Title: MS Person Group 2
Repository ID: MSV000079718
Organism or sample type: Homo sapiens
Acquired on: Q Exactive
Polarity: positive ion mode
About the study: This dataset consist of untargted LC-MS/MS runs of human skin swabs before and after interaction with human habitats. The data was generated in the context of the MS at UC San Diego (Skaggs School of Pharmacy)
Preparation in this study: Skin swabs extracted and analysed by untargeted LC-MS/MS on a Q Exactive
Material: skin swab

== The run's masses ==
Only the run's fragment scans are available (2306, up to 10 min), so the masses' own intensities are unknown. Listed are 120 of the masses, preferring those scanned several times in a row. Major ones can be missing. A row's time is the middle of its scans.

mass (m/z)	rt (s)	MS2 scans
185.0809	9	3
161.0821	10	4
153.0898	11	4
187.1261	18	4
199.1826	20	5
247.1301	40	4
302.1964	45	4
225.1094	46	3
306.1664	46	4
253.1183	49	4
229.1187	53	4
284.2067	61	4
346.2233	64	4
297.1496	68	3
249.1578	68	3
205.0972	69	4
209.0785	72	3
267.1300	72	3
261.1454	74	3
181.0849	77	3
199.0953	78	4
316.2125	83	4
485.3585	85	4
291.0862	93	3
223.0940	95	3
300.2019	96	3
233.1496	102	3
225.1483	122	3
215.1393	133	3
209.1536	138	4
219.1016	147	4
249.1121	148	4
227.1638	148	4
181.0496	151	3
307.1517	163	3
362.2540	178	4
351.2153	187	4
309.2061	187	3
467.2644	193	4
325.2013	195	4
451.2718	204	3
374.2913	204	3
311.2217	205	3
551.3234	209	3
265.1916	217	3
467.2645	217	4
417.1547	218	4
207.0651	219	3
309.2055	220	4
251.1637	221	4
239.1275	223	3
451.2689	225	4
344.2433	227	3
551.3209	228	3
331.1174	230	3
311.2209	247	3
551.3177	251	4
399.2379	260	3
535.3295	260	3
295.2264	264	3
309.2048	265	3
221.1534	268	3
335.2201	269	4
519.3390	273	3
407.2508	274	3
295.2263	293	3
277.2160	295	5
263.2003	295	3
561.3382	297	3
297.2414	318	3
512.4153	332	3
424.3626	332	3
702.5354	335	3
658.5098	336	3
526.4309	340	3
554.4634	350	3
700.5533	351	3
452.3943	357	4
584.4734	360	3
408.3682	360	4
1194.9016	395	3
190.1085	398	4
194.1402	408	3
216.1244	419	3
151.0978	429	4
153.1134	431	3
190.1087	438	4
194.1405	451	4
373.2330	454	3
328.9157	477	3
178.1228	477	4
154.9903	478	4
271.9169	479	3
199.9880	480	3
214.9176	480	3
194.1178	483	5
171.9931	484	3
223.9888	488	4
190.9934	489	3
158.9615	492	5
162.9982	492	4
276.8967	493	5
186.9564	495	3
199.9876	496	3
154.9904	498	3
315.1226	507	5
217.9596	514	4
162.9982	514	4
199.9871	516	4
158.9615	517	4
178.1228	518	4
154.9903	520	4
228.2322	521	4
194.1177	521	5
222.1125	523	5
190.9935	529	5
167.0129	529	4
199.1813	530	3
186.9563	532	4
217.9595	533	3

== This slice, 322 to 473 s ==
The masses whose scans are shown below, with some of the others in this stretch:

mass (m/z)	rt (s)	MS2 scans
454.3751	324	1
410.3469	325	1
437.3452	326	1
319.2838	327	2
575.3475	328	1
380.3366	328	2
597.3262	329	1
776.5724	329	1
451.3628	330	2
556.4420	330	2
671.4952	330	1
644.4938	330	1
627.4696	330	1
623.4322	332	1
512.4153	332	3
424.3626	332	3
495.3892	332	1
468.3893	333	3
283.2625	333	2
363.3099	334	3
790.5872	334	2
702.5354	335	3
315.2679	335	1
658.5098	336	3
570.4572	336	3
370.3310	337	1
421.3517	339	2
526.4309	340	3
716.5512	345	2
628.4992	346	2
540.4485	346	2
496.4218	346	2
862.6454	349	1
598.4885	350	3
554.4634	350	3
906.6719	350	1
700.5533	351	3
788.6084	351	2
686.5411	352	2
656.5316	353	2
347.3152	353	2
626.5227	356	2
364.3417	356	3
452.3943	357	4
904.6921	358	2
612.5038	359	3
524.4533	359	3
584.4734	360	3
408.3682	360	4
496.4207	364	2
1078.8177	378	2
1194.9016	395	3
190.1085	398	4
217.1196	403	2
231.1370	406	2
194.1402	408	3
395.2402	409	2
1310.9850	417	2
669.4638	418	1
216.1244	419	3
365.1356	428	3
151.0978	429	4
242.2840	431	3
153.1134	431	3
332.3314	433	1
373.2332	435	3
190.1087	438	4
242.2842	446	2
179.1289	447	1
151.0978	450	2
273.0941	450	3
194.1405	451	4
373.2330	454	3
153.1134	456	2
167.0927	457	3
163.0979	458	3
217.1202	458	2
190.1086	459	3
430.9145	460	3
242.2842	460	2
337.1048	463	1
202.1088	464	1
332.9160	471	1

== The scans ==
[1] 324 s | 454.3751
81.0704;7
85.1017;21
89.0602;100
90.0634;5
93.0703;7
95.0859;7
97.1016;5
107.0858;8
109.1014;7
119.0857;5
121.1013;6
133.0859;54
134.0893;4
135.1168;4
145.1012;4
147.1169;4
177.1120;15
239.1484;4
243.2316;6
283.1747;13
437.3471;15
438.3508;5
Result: Tentatively CCCCCCCCCCCOCCOCCOCCOCCOCCOCCO or a related isomer (C23H48O7, [M+NH4]+). Class: Organooxygen compounds.
Peaks: 437.3471 C23H49O7+ loss of NH3 | 283.1747 C12H27O7+ loss of C11H25N | 243.2316 C15H31O2+ | 239.1484 C10H23O6+ | 177.1120 C8H17O4+ | 147.1169 C11H15+ | 145.1012 C11H13+ | 135.1168 C10H15+ | 133.0859 C6H13O3+ | 121.1013 C9H13+ | 119.0857 C9H11+ | 109.1014 C8H13+ | 107.0858 C8H11+ | 97.1016 C7H13+ | 95.0859 C7H11+ | 93.0703 C7H9+ | 89.0602 C4H9O2+ | 85.1017 C6H13+ | 81.0704 C6H9+

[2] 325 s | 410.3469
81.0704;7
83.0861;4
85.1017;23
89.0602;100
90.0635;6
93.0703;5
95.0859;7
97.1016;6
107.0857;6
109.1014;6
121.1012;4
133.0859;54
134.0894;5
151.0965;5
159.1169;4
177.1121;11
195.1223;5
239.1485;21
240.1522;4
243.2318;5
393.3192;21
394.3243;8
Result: Ion C21H48NO6+, likely [M+NH4]+ of C21H44O6; structure open. Class: Organooxygen compounds.
Peaks: 393.3192 C21H45O6+ loss of NH3 | 239.1485 C10H23O6+ loss of C11H25N | 195.1223 C8H19O5+ | 151.0965 C6H15O4+ | 109.1014 C8H13+ | 107.0857 C8H11+ | 97.1016 C7H13+ | 95.0859 C7H11+ | 93.0703 C7H9+ | 85.1017 C6H13+ | 81.0704 C6H9+
Candidates for C21H44O6 [M+NH4]+, with the chance of each: 0.22 2-[2-[2-[2-(2-undecoxyethoxy)ethoxy]ethoxy]ethoxy]ethanol, CCCCCCCCCCCOCCOCCOCCOCCOCCO | 0.13 CCCCCCCCCC(C)OCCOCCOCCOCCOCCO | 0.65 none of these

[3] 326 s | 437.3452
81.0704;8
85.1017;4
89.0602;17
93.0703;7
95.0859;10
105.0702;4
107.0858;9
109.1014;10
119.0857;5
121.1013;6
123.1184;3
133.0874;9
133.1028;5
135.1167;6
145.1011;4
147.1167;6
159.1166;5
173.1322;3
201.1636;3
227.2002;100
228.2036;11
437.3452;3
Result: Elutes with scan 1, and together they fit one molecule, C23H48O7, as [M+NH4]+ there and [M+H]+ here. Going by this scan only: Small ions: 147.1167 C11H15+, 135.1167 C10H15+, 121.1013 C9H13+, 109.1014 C8H13+, 107.0858 C8H11+, 95.0859 C7H11+, 93.0703 C7H9+, 89.0602 C4H9O2+, 81.0704 C6H9+. Often a marker: 89.0602 (polyethylene glycol unit); isomers are possible. Formula candidates: C23H49O7+ 0.13.

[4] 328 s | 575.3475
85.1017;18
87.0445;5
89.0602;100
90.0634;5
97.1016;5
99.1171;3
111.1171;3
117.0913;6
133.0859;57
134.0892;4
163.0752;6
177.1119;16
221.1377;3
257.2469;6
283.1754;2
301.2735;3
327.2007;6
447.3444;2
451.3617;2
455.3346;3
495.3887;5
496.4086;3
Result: Tentatively CCCCCCCCCCCCOCCOCCOCCOCCOCCOCCOCCOS(=O)(=O)O or a related isomer (C26H54O11S, [M+H]+). Class: Organic sulfuric acids and derivatives.
Peaks: 495.3887 C26H55O8+ loss of SO3 | 327.2007 C14H31O8+ | 257.2469 C16H33O2+ | 177.1119 C8H17O4+ | 163.0752 C10H11O2+ | 133.0859 C6H13O3+ | 117.0913 C6H13O2+ | 97.1016 C7H13+ | 89.0602 C4H9O2+ | 87.0445 C4H7O2+ | 85.1017 C6H13+

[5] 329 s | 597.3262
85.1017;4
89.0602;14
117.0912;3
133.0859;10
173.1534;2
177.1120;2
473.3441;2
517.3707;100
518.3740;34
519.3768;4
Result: Comes out with scan 4, and the two masses fit one molecule, C26H54O11S, as [M+H]+ there and [M+Na]+ here. Tentatively CCCCCCCCCCCCOCCOCCOCCOCCOCCOCCOCCOS(=O)(=O)O or a related isomer (C26H54O11S, [M+Na]+). Class: Organic sulfuric acids and derivatives. This ion alone may not settle the call.
Peaks: 517.3707 C26H54NaO8+ loss of SO3 | 133.0859 C6H13O3+ | 89.0602 C4H9O2+

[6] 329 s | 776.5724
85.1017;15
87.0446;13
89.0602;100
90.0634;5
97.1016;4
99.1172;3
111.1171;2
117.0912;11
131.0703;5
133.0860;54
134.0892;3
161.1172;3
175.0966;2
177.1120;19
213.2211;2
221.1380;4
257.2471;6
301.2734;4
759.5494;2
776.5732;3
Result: Ion C38H82NO14+, likely [M+NH4]+ of C38H78O14; structure open. Class: Organooxygen compounds.
Peaks: 776.5732 C38H82NO14+ precursor | 257.2471 C16H33O2+ | 177.1120 C8H17O4+ | 133.0860 C6H13O3+ | 131.0703 C6H11O3+ | 117.0912 C6H13O2+ | 89.0602 C4H9O2+ | 87.0446 C4H7O2+ | 85.1017 C6H13+

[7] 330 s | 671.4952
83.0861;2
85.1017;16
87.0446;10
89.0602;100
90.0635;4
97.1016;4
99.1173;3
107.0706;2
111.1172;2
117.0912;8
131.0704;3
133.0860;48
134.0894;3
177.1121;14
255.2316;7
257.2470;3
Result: Tentative composition C34H71O12+. Class: Organooxygen compounds.
Peaks: 255.2316 C16H31O2+ | 177.1121 C8H17O4+ | 133.0860 C6H13O3+ | 117.0912 C6H13O2+ | 89.0602 C4H9O2+ | 87.0446 C4H7O2+ | 85.1017 C6H13+

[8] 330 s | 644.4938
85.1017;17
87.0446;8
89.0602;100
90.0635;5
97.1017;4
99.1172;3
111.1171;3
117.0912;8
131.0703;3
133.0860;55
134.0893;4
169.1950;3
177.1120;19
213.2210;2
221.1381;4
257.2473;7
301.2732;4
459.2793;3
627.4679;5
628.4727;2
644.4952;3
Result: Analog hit: Polidocanol | CCCCCCCCCCCCOCCOCCOCCOCCOCCOCCOCCOCCOCCO | [M+NH4]+ | delta +44.0262 | +C2H4O. 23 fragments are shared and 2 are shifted. That gives C32H66O11 ([M+NH4]+). The link is tentative.
Peaks: 644.4952 C32H70NO11+ precursor | 627.4679 C32H67O11+ loss of NH3 | 459.2793 C20H43O11+ loss of C12H27N | 301.2732 C18H37O3+ | 257.2473 C16H33O2+ | 221.1381 C10H21O5+ | 213.2210 C14H29O+ | 177.1120 C8H17O4+ | 169.1950 C12H25+ | 133.0860 C6H13O3+ | 131.0703 C6H11O3+ | 117.0912 C6H13O2+ | 111.1171 C8H15+ | 99.1172 C7H15+ | 97.1017 C7H13+ | 89.0602 C4H9O2+ | 87.0446 C4H7O2+ | 85.1017 C6H13+

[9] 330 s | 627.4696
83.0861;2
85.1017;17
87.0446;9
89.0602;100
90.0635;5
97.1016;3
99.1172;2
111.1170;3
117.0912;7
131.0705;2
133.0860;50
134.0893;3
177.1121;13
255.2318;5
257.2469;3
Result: Elutes with scan 8, and the two masses fit one molecule, C32H66O11, as [M+NH4]+ there and [M+H]+ here. Tentatively CCCCCCCCCCCCOCCOCCOCCOCCOCCOCCOCCOCCOCCOCCO or a related isomer (C32H66O11, [M+H]+). Class: Organooxygen compounds.
Peaks: 255.2318 C16H31O2+ | 177.1121 C8H17O4+ | 133.0860 C6H13O3+ | 117.0912 C6H13O2+ | 89.0602 C4H9O2+ | 87.0446 C4H7O2+ | 85.1017 C6H13+

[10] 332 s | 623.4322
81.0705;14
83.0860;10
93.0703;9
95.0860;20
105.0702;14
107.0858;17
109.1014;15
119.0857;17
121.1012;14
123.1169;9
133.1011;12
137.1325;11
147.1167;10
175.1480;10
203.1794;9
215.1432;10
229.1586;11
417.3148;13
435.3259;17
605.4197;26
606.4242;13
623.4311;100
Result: Ion formula C39H59O6+; adduct and structure open.
Peaks: 623.4311 C39H59O6+ precursor | 605.4197 C39H57O5+ loss of H2O | 435.3259 C30H43O2+ loss of C9H16O4 | 417.3148 C30H41O+ | 229.1586 C16H21O+ | 215.1432 C15H19O+ | 203.1794 C15H23+ | 175.1480 C13H19+ | 147.1167 C11H15+ | 137.1325 C10H17+ | 133.1011 C10H13+ | 123.1169 C9H15+ | 121.1012 C9H13+ | 119.0857 C9H11+ | 109.1014 C8H13+ | 107.0858 C8H11+ | 105.0702 C8H9+ | 95.0860 C7H11+ | 93.0703 C7H9+ | 83.0860 C6H11+ | 81.0705 C6H9+

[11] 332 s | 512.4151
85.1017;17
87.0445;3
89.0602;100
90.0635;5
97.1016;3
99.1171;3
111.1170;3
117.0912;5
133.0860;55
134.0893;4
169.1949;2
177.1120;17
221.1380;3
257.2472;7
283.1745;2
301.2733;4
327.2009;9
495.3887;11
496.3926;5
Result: Likely Dodecylheptaglycol, CCCCCCCCCCCCOCCOCCOCCOCCOCCOCCOCCO or a close isomer (C26H54O8, [M+NH4]+). Class: Organooxygen compounds.
Peaks: 495.3887 C26H55O8+ loss of NH3 | 327.2009 C14H31O8+ loss of C12H27N | 257.2472 C16H33O2+ | 177.1120 C8H17O4+ | 133.0860 C6H13O3+ | 117.0912 C6H13O2+ | 89.0602 C4H9O2+ | 85.1017 C6H13+

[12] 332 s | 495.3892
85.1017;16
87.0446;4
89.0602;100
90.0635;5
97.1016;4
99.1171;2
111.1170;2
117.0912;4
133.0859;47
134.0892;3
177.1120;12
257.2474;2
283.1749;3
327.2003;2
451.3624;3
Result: Elutes with scan 11, and together they fit one molecule, C26H54O8, as [M+NH4]+ there and [M+H]+ here. So this ion is probably C26H55O8+.
Peaks: 327.2003 C14H31O8+ loss of C12H24 | 283.1749 C12H27O7+ | 257.2474 C16H33O2+ | 177.1120 C8H17O4+ | 133.0859 C6H13O3+ | 117.0912 C6H13O2+ | 111.1170 C8H15+ | 99.1171 C7H15+ | 97.1016 C7H13+ | 89.0602 C4H9O2+ | 87.0446 C4H7O2+ | 85.1017 C6H13+

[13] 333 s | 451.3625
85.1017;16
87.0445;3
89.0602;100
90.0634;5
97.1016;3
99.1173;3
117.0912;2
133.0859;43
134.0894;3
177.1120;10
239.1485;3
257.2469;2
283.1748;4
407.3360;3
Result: Ion formula C24H51O7+; adduct and structure open. Class: Organooxygen compounds.
Peaks: 283.1748 C12H27O7+ loss of C12H24 | 85.1017 C6H13+

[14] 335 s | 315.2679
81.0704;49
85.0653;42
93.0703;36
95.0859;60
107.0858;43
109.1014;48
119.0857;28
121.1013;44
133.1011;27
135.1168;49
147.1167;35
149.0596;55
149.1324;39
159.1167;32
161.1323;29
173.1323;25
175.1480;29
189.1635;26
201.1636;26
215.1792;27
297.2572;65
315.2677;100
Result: Ion formula C22H35O+; adduct and structure open. Class: Steroids and steroid derivatives.
Peaks: 315.2677 C22H35O+ precursor | 297.2572 C22H33+ loss of H2O | 215.1792 C16H23+ loss of C6H12O | 201.1636 C15H21+ loss of C7H14O | 189.1635 C14H21+ loss of C8H14O | 175.1480 C13H19+ loss of C9H16O | 173.1323 C13H17+ loss of C9H18O | 161.1323 C12H17+ loss of C10H18O | 159.1167 C12H15+ loss of C10H20O | 149.1324 C11H17+ loss of C11H18O | 147.1167 C11H15+ loss of C11H20O | 135.1168 C10H15+ loss of C12H20O | 133.1011 C10H13+ loss of C12H22O | 121.1013 C9H13+ loss of C13H22O | 119.0857 C9H11+ loss of C13H24O | 109.1014 C8H13+ | 107.0858 C8H11+ | 95.0859 C7H11+ | 93.0703 C7H9+ | 85.0653 C5H9O+ | 81.0704 C6H9+
Candidates for C22H34O [M+H]+, with the chance of each: 0.16 CC(=O)C1CCC2C3CC=C4CC(C)CCC4(C)C3CCC12C | 0.84 none of these

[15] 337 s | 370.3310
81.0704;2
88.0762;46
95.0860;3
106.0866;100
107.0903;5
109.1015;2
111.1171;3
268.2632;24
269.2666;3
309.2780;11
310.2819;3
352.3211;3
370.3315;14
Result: Tentative: FA 18:1 amide of diethanolamine (C22H43NO3, [M+H]+). Belongs to N-acyl amide.
Peaks: 370.3315 C22H44NO3+ precursor | 352.3211 C22H42NO2+ loss of H2O | 309.2780 C20H37O2+ loss of C2H7NO | 106.0866 C4H12NO2+ | 88.0762 C4H10NO+

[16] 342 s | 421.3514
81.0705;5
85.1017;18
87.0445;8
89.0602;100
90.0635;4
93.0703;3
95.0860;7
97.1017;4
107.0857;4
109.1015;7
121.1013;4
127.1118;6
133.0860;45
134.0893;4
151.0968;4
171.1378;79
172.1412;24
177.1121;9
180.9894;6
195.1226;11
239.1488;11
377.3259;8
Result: Ion C23H49O6+, likely [M+H]+ of C23H48O6; structure open. Class: Organooxygen compounds.
Peaks: 377.3259 C21H45O5+ loss of C2H4O | 239.1488 C10H23O6+ loss of C13H26 | 195.1226 C8H19O5+ | 171.1378 C10H19O2+ | 127.1118 C8H15O+ | 121.1013 C9H13+ | 109.1015 C8H13+ | 107.0857 C8H11+ | 95.0860 C7H11+ | 87.0445 C4H7O2+ | 85.1017 C6H13+ | 81.0705 C6H9+

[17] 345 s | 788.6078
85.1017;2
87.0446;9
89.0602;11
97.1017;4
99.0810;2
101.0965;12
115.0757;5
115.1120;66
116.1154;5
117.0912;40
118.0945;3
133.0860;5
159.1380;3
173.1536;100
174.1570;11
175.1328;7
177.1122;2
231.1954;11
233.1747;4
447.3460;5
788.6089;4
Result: Ion C40H86NO13+, likely [M+NH4]+ of C40H82O13; structure open. Class: Organooxygen compounds.
Peaks: 788.6089 C40H86NO13+ precursor | 231.1954 C13H27O3+ | 175.1328 C9H19O3+ | 173.1536 C10H21O2+ | 133.0860 C6H13O3+ | 117.0912 C6H13O2+ | 115.1120 C7H15O+ | 115.0757 C6H11O2+ | 101.0965 C6H13O+ | 97.1017 C7H13+ | 89.0602 C4H9O2+ | 87.0446 C4H7O2+
Candidates for C40H82O13 [M+NH4]+, with the chance of each: 0.49 CCCCOCC(C)OCC(C)OCC(C)OCC(C)OCC(C)OCC(C)OCC(C)OCC(C)OCC(C)OCC(C)OCC(C)OCC(C)O | 0.15 CCCCOC(C)COC(C)COC(C)COC(C)COC(C)COC(C)COC(C)COC(C)COC(C)COC(C)COC(C)COC(C)CO | 0.36 none of these

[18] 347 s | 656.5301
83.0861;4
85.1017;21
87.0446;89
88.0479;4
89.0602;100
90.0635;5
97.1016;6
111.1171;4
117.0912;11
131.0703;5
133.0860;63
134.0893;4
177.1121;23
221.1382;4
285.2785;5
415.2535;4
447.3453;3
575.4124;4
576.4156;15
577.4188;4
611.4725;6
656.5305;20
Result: Ion C34H74NO10+, likely [M+NH4]+ of C34H70O10; structure open. Class: Organooxygen compounds.
Peaks: 656.5305 C34H74NO10+ precursor | 611.4725 C32H67O10+ loss of C2H7N | 415.2535 C18H39O10+ | 285.2785 C18H37O2+ | 131.0703 C6H11O3+ | 117.0912 C6H13O2+ | 97.1016 C7H13+ | 87.0446 C4H7O2+ | 85.1017 C6H13+
Candidates for C34H70O10 [M+NH4]+, with the chance of each: 0.46 CCCCCCCCCCCCCCCCOCCOCCOCCOCCOCCOCCOCCOCCOCCO | 0.54 none of these

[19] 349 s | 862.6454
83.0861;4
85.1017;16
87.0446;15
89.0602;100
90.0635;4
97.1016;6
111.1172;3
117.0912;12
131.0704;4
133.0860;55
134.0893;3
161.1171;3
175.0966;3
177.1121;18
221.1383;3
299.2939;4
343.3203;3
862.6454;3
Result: Ion C43H92NO15+, likely [M+NH4]+ of C43H88O15; structure open. Class: Organooxygen compounds.
Peaks: 862.6454 C43H92NO15+ precursor | 299.2939 C19H39O2+ | 177.1121 C8H17O4+ | 133.0860 C6H13O3+ | 131.0704 C6H11O3+ | 117.0912 C6H13O2+ | 97.1016 C7H13+ | 89.0602 C4H9O2+ | 87.0446 C4H7O2+ | 85.1017 C6H13+

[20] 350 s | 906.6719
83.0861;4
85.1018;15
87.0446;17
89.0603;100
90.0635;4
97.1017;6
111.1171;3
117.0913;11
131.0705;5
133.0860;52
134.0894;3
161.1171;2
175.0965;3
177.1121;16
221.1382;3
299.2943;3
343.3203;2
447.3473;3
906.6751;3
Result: Ion C45H96NO16+, likely [M+NH4]+ of C45H92O16; structure open.
Peaks: 906.6751 C45H96NO16+ precursor | 177.1121 C8H17O4+ | 133.0860 C6H13O3+ | 131.0705 C6H11O3+ | 117.0913 C6H13O2+ | 97.1017 C7H13+ | 89.0603 C4H9O2+ | 87.0446 C4H7O2+ | 85.1018 C6H13+
Candidates for C45H92O16 [M+NH4]+, with the chance of each: 0.22 CCCCCCCCCCCCCCCOCCOCCOCCOCCOCCOCCOCCOCCOCCOCCOCCOCCOCCOCCOCCO | 0.78 none of these

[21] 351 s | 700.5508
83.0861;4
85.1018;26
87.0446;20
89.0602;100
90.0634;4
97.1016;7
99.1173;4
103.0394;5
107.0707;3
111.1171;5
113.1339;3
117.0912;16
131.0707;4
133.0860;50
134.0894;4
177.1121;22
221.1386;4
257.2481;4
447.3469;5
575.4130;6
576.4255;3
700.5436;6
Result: Ion C36H78NO11+, likely [M+NH4]+ of C36H74O11; structure open. Class: Organooxygen compounds.
Peaks: 221.1386 C10H21O5+ | 177.1121 C8H17O4+ | 133.0860 C6H13O3+ | 131.0707 C6H11O3+ | 117.0912 C6H13O2+ | 111.1171 C8H15+ | 103.0394 C4H7O3+ | 97.1016 C7H13+ | 89.0602 C4H9O2+ | 87.0446 C4H7O2+ | 85.1018 C6H13+ | 83.0861 C6H11+
Candidates for C36H74O11 [M+NH4]+, with the chance of each: 0.52 CCCCCCCCCCCCCCCCOCCOCCOCCOCCOCCOCCOCCOCCOCCOCCO | 0.48 none of these

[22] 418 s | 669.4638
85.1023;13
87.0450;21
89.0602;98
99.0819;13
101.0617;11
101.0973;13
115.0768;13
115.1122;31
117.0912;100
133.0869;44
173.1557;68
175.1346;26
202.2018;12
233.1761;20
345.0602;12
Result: Small ions: 133.0869 C6H13O3+, 117.0912 C6H13O2+, 115.1122 C7H15O+, 89.0602 C4H9O2+, 87.0450 C4H7O2+. Often a marker: 133.0869 (polyethylene glycol unit), 89.0602 (polyethylene glycol unit); isomers are possible.

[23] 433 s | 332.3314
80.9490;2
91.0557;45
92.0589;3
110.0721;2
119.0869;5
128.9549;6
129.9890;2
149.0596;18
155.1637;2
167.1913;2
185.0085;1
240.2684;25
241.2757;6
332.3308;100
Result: Tentative composition C23H42N+. The call may need more than this one scan.

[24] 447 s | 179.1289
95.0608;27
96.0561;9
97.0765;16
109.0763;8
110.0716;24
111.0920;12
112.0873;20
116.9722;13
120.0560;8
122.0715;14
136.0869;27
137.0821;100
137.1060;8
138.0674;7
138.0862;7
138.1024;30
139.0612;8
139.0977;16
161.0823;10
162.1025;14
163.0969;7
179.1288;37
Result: Ion formula C9H15N4+; adduct and structure open. This scan alone may not settle the call.
Peaks: 179.1288 C9H15N4+ precursor | 163.0969 C8H11N4+ loss of CH4 | 162.1025 C9H12N3+ loss of NH3 | 139.0977 C6H11N4+ loss of C3H4 | 138.1024 C7H12N3+ loss of C2H3N | 137.0821 C6H9N4+ loss of C3H6 | 136.0869 C7H10N3+ loss of C2H5N | 122.0715 C6H8N3+ loss of C3H7N | 120.0560 C6H6N3+ loss of C3H9N | 112.0873 C5H10N3+ loss of C4H5N | 111.0920 C6H11N2+ loss of C3H4N2 | 110.0716 C5H8N3+ loss of C4H7N | 109.0763 C6H9N2+ loss of C3H6N2 | 97.0765 C5H9N2+ loss of C4H6N2 | 96.0561 C4H6N3+ loss of C5H9N | 95.0608 C5H7N2+ loss of C4H8N2

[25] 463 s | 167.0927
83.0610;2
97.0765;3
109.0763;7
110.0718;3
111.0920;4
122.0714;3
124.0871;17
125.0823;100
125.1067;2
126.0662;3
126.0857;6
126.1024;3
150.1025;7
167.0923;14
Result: Ion C7H11N4O+, likely [M+H]+ of C7H10N4O; structure open. Class: Organonitrogen compounds.
Peaks: 167.0923 C7H11N4O+ precursor | 125.0823 C5H9N4+ loss of C2H2O | 124.0871 C6H10N3+ loss of HNCO | 111.0920 C6H11N2+ loss of CN2O | 109.0763 C6H9N2+ loss of CH2N2O
Candidates for C7H10N4O [M+H]+, with the chance of each: 0.06 CC(=O)Nc1nc(C)nc(C)n1 (in silico) | 0.05 CC(=O)Nc1nnc(C)c(C)n1 (in silico) | 0.04 N-[6-(methylamino)pyrimidin-4-yl]acetamide, CNc1cc(NC(C)=O)ncn1 | 0.85 none of these

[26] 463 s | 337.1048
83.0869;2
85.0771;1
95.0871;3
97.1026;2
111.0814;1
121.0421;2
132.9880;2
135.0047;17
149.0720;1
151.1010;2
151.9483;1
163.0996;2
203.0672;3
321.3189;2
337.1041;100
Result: Ion formula C18H18NaO5+; adduct and structure open.
Peaks: 337.1041 C18H18NaO5+ precursor | 203.0672 C10H12NaO3+ loss of C8H6O2 | 135.0047 C5H4NaO3+ | 111.0814 C7H11O+

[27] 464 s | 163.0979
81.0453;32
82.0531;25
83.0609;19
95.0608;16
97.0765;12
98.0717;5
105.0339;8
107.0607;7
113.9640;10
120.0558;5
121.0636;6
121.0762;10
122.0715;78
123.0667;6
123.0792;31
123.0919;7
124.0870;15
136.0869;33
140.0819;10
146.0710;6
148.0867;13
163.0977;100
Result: Ion formula C8H11N4+; adduct and structure open.
Peaks: 163.0977 C8H11N4+ precursor | 146.0710 C8H8N3+ loss of NH3 | 136.0869 C7H10N3+ loss of HCN | 124.0870 C6H10N3+ loss of C2HN | 123.0919 C7H11N2+ loss of CN2 | 123.0792 C6H9N3+• | 123.0667 C5H7N4+ loss of C3H4 | 122.0715 C6H8N3+ loss of C2H3N | 121.0762 C7H9N2+ loss of CH2N2 | 120.0558 C6H6N3+ loss of C2H5N | 107.0607 C6H7N2+ loss of C2H4N2 | 98.0717 C4H8N3+ loss of C4H3N | 97.0765 C5H9N2+ loss of C3H2N2 | 95.0608 C5H7N2+ loss of C3H4N2 | 83.0609 C4H7N2+ loss of C4H4N2 | 81.0453 C4H5N2+ loss of C4H6N2

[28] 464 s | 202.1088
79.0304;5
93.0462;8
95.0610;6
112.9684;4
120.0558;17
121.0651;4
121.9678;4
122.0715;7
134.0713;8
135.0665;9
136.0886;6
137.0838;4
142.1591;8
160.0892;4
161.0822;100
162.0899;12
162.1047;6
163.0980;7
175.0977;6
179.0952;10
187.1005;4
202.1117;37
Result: Ion formula C10H12N5+; adduct and structure open.
Peaks: 175.0977 C9H11N4+ loss of HCN | 163.0980 C8H11N4+ loss of C2HN | 162.0899 C8H10N4+• | 161.0822 C8H9N4+ loss of C2H3N | 135.0665 C6H7N4+ loss of C4H5N | 134.0713 C7H8N3+ loss of C3H4N2 | 122.0715 C6H8N3+ loss of C4H4N2 | 120.0558 C6H6N3+ loss of C4H6N2 | 95.0610 C5H7N2+ loss of C5H5N3

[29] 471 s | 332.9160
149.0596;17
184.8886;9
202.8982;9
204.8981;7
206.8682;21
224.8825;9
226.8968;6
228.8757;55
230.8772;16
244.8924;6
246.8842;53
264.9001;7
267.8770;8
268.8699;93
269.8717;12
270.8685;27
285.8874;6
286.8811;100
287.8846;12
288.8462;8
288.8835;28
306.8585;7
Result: Likely inorganic or metal-containing ion.

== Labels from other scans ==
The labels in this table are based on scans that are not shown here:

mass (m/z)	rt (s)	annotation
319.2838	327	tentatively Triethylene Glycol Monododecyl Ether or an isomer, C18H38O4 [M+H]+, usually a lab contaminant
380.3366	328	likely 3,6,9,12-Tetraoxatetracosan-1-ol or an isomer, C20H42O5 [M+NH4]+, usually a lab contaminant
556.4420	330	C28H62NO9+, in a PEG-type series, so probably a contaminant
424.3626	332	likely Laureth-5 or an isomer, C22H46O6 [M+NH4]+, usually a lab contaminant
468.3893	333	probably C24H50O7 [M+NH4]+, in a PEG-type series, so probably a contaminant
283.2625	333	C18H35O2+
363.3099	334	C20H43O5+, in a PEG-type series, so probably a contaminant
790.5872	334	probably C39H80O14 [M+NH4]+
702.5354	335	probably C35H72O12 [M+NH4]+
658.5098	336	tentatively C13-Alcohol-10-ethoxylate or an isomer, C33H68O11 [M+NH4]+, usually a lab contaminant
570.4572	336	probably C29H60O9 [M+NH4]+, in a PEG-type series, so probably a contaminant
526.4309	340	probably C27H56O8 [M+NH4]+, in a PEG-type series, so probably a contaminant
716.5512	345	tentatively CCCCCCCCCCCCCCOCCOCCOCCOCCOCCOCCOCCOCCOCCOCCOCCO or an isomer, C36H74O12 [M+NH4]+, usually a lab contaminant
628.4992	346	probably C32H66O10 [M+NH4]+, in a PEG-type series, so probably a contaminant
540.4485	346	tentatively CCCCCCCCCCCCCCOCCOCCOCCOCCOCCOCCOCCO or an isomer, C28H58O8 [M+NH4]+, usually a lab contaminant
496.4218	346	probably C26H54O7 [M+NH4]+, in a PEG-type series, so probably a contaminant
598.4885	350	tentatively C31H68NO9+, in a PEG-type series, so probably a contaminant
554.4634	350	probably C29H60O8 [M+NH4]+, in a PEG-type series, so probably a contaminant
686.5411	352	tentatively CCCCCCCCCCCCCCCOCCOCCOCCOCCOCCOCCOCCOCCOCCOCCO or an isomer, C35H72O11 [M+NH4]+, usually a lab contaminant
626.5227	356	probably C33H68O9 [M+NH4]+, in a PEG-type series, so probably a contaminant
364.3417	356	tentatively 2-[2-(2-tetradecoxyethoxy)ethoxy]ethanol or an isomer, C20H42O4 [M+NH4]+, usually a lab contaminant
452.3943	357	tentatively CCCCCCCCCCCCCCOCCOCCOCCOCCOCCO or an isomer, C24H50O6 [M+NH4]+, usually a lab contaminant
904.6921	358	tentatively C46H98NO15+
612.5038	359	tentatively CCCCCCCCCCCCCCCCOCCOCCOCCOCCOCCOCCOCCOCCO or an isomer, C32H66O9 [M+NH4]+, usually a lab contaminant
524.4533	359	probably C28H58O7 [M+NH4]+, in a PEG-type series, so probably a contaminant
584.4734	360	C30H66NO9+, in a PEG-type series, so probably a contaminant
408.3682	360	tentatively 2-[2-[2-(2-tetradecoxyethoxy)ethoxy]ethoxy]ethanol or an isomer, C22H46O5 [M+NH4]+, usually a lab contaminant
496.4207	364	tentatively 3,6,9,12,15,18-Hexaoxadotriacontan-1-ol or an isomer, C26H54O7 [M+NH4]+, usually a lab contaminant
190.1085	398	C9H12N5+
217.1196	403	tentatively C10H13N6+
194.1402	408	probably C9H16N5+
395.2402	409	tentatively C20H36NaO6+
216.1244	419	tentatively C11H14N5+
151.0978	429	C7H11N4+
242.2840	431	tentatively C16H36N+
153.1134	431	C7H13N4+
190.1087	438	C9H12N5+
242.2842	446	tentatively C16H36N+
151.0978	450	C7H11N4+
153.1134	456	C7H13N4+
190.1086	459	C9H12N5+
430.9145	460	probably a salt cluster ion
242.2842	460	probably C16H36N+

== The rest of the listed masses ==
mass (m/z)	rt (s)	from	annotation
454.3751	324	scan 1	tentatively CCCCCCCCCCCOCCOCCOCCOCCOCCOCCO or an isomer, C23H48O7 [M+NH4]+, usually a lab contaminant
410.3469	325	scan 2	probably C21H44O6 [M+NH4]+
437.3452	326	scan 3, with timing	probably [M+H]+ of the molecule that gives 454.3751 (tentatively CCCCCCCCCCCOCCOCCOCCOCCOCCOCCO or an isomer), usually a lab contaminant
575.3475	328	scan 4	tentatively CCCCCCCCCCCCOCCOCCOCCOCCOCCOCCOCCOS(=O)(=O)O or an isomer, C26H54O11S [M+H]+, usually a lab contaminant
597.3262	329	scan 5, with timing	probably [M+Na]+ of the molecule that gives 575.3475 (tentatively CCCCCCCCCCCCOCCOCCOCCOCCOCCOCCOCCOS(=O)(=O)O or an isomer), usually a lab contaminant
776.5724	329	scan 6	probably C38H78O14 [M+NH4]+, in a PEG-type series, so probably a contaminant
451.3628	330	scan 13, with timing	probably [M+H]+ of the molecule that gives 468.3893 (C24H50O7), in a PEG-type series, so probably a contaminant
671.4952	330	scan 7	tentatively C34H71O12+
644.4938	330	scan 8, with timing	probably [M+NH4]+ of the molecule that gives 627.4696 (tentatively CCCCCCCCCCCCOCCOCCOCCOCCOCCOCCOCCOCCOCCOCCO or an isomer), usually a lab contaminant
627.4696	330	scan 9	tentatively CCCCCCCCCCCCOCCOCCOCCOCCOCCOCCOCCOCCOCCOCCO or an isomer, C32H66O11 [M+H]+, usually a lab contaminant
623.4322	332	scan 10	C39H59O6+
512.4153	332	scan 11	likely Dodecylheptaglycol or an isomer, C26H54O8 [M+NH4]+, usually a lab contaminant
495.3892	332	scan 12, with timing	probably [M+H]+ of the molecule that gives 512.4153 (likely Dodecylheptaglycol or an isomer), usually a lab contaminant
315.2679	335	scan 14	C22H35O+
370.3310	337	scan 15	tentatively FA 18:1 amide of diethanolamine or an isomer, C22H43NO3 [M+H]+, usually a lab contaminant
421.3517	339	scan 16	probably C23H48O6 [M+H]+, in a PEG-type series, so probably a contaminant
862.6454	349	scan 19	probably C43H88O15 [M+NH4]+, in a PEG-type series, so probably a contaminant
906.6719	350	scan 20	probably C45H92O16 [M+NH4]+, in a PEG-type series, so probably a contaminant
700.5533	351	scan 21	probably C36H74O11 [M+NH4]+, in a PEG-type series, so probably a contaminant
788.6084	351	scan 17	probably C40H82O13 [M+NH4]+, in a PEG-type series, so probably a contaminant
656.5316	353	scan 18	probably C34H70O10 [M+NH4]+, in a PEG-type series, so probably a contaminant
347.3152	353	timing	probably [M+H]+ of the molecule that gives 364.3417 (tentatively 2-[2-(2-tetradecoxyethoxy)ethoxy]ethanol or an isomer), usually a lab contaminant
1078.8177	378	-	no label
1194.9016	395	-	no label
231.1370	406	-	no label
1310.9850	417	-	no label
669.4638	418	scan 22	no label
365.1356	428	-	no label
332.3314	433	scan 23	tentatively C23H42N+
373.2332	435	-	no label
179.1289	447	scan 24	probably C9H15N4+
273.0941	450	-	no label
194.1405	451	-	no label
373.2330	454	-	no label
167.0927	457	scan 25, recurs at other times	probably C7H10N4O [M+H]+ (perhaps background, or a peak's tail)
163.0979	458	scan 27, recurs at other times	C8H11N4+ (perhaps background, or a peak's tail)
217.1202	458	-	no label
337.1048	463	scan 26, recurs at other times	C18H18NaO5+ (perhaps background, or a peak's tail)
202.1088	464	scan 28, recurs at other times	C10H12N5+ (perhaps background, or a peak's tail)
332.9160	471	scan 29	probably an inorganic or metal-containing ion

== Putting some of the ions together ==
- At 324 s, 2 masses probably come from one molecule, tentatively CCCCCCCCCCCOCCOCCOCCOCCOCCOCCO or an isomer (C23H48O7), usually a lab contaminant: 454.3751 [M+NH4]+ and 437.3452 [M+H]+.
- At 328 s, 2 masses probably come from one molecule, tentatively CCCCCCCCCCCCOCCOCCOCCOCCOCCOCCOCCOS(=O)(=O)O or an isomer (C26H54O11S), usually a lab contaminant: 575.3475 [M+H]+ and 597.3262 [M+Na]+.
- At 330 s, 2 masses probably come from one molecule, tentatively CCCCCCCCCCCCOCCOCCOCCOCCOCCOCCOCCOCCOCCOCCO or an isomer (C32H66O11), usually a lab contaminant: 627.4696 [M+H]+ and 644.4938 [M+NH4]+.
- At 332 s, 2 masses probably come from one molecule, likely Dodecylheptaglycol or an isomer (C26H54O8), usually a lab contaminant: 512.4153 [M+NH4]+ and 495.3892 [M+H]+.
- At 333 s, 2 masses probably come from one molecule, C24H50O7, in a PEG-type series, so probably a contaminant: 468.3893 [M+NH4]+ and 451.3628 [M+H]+.
- At 356 s, 2 masses probably come from one molecule, tentatively 2-[2-(2-tetradecoxyethoxy)ethoxy]ethanol or an isomer (C20H42O4), usually a lab contaminant: 364.3417 [M+NH4]+ and 347.3152 [M+H]+.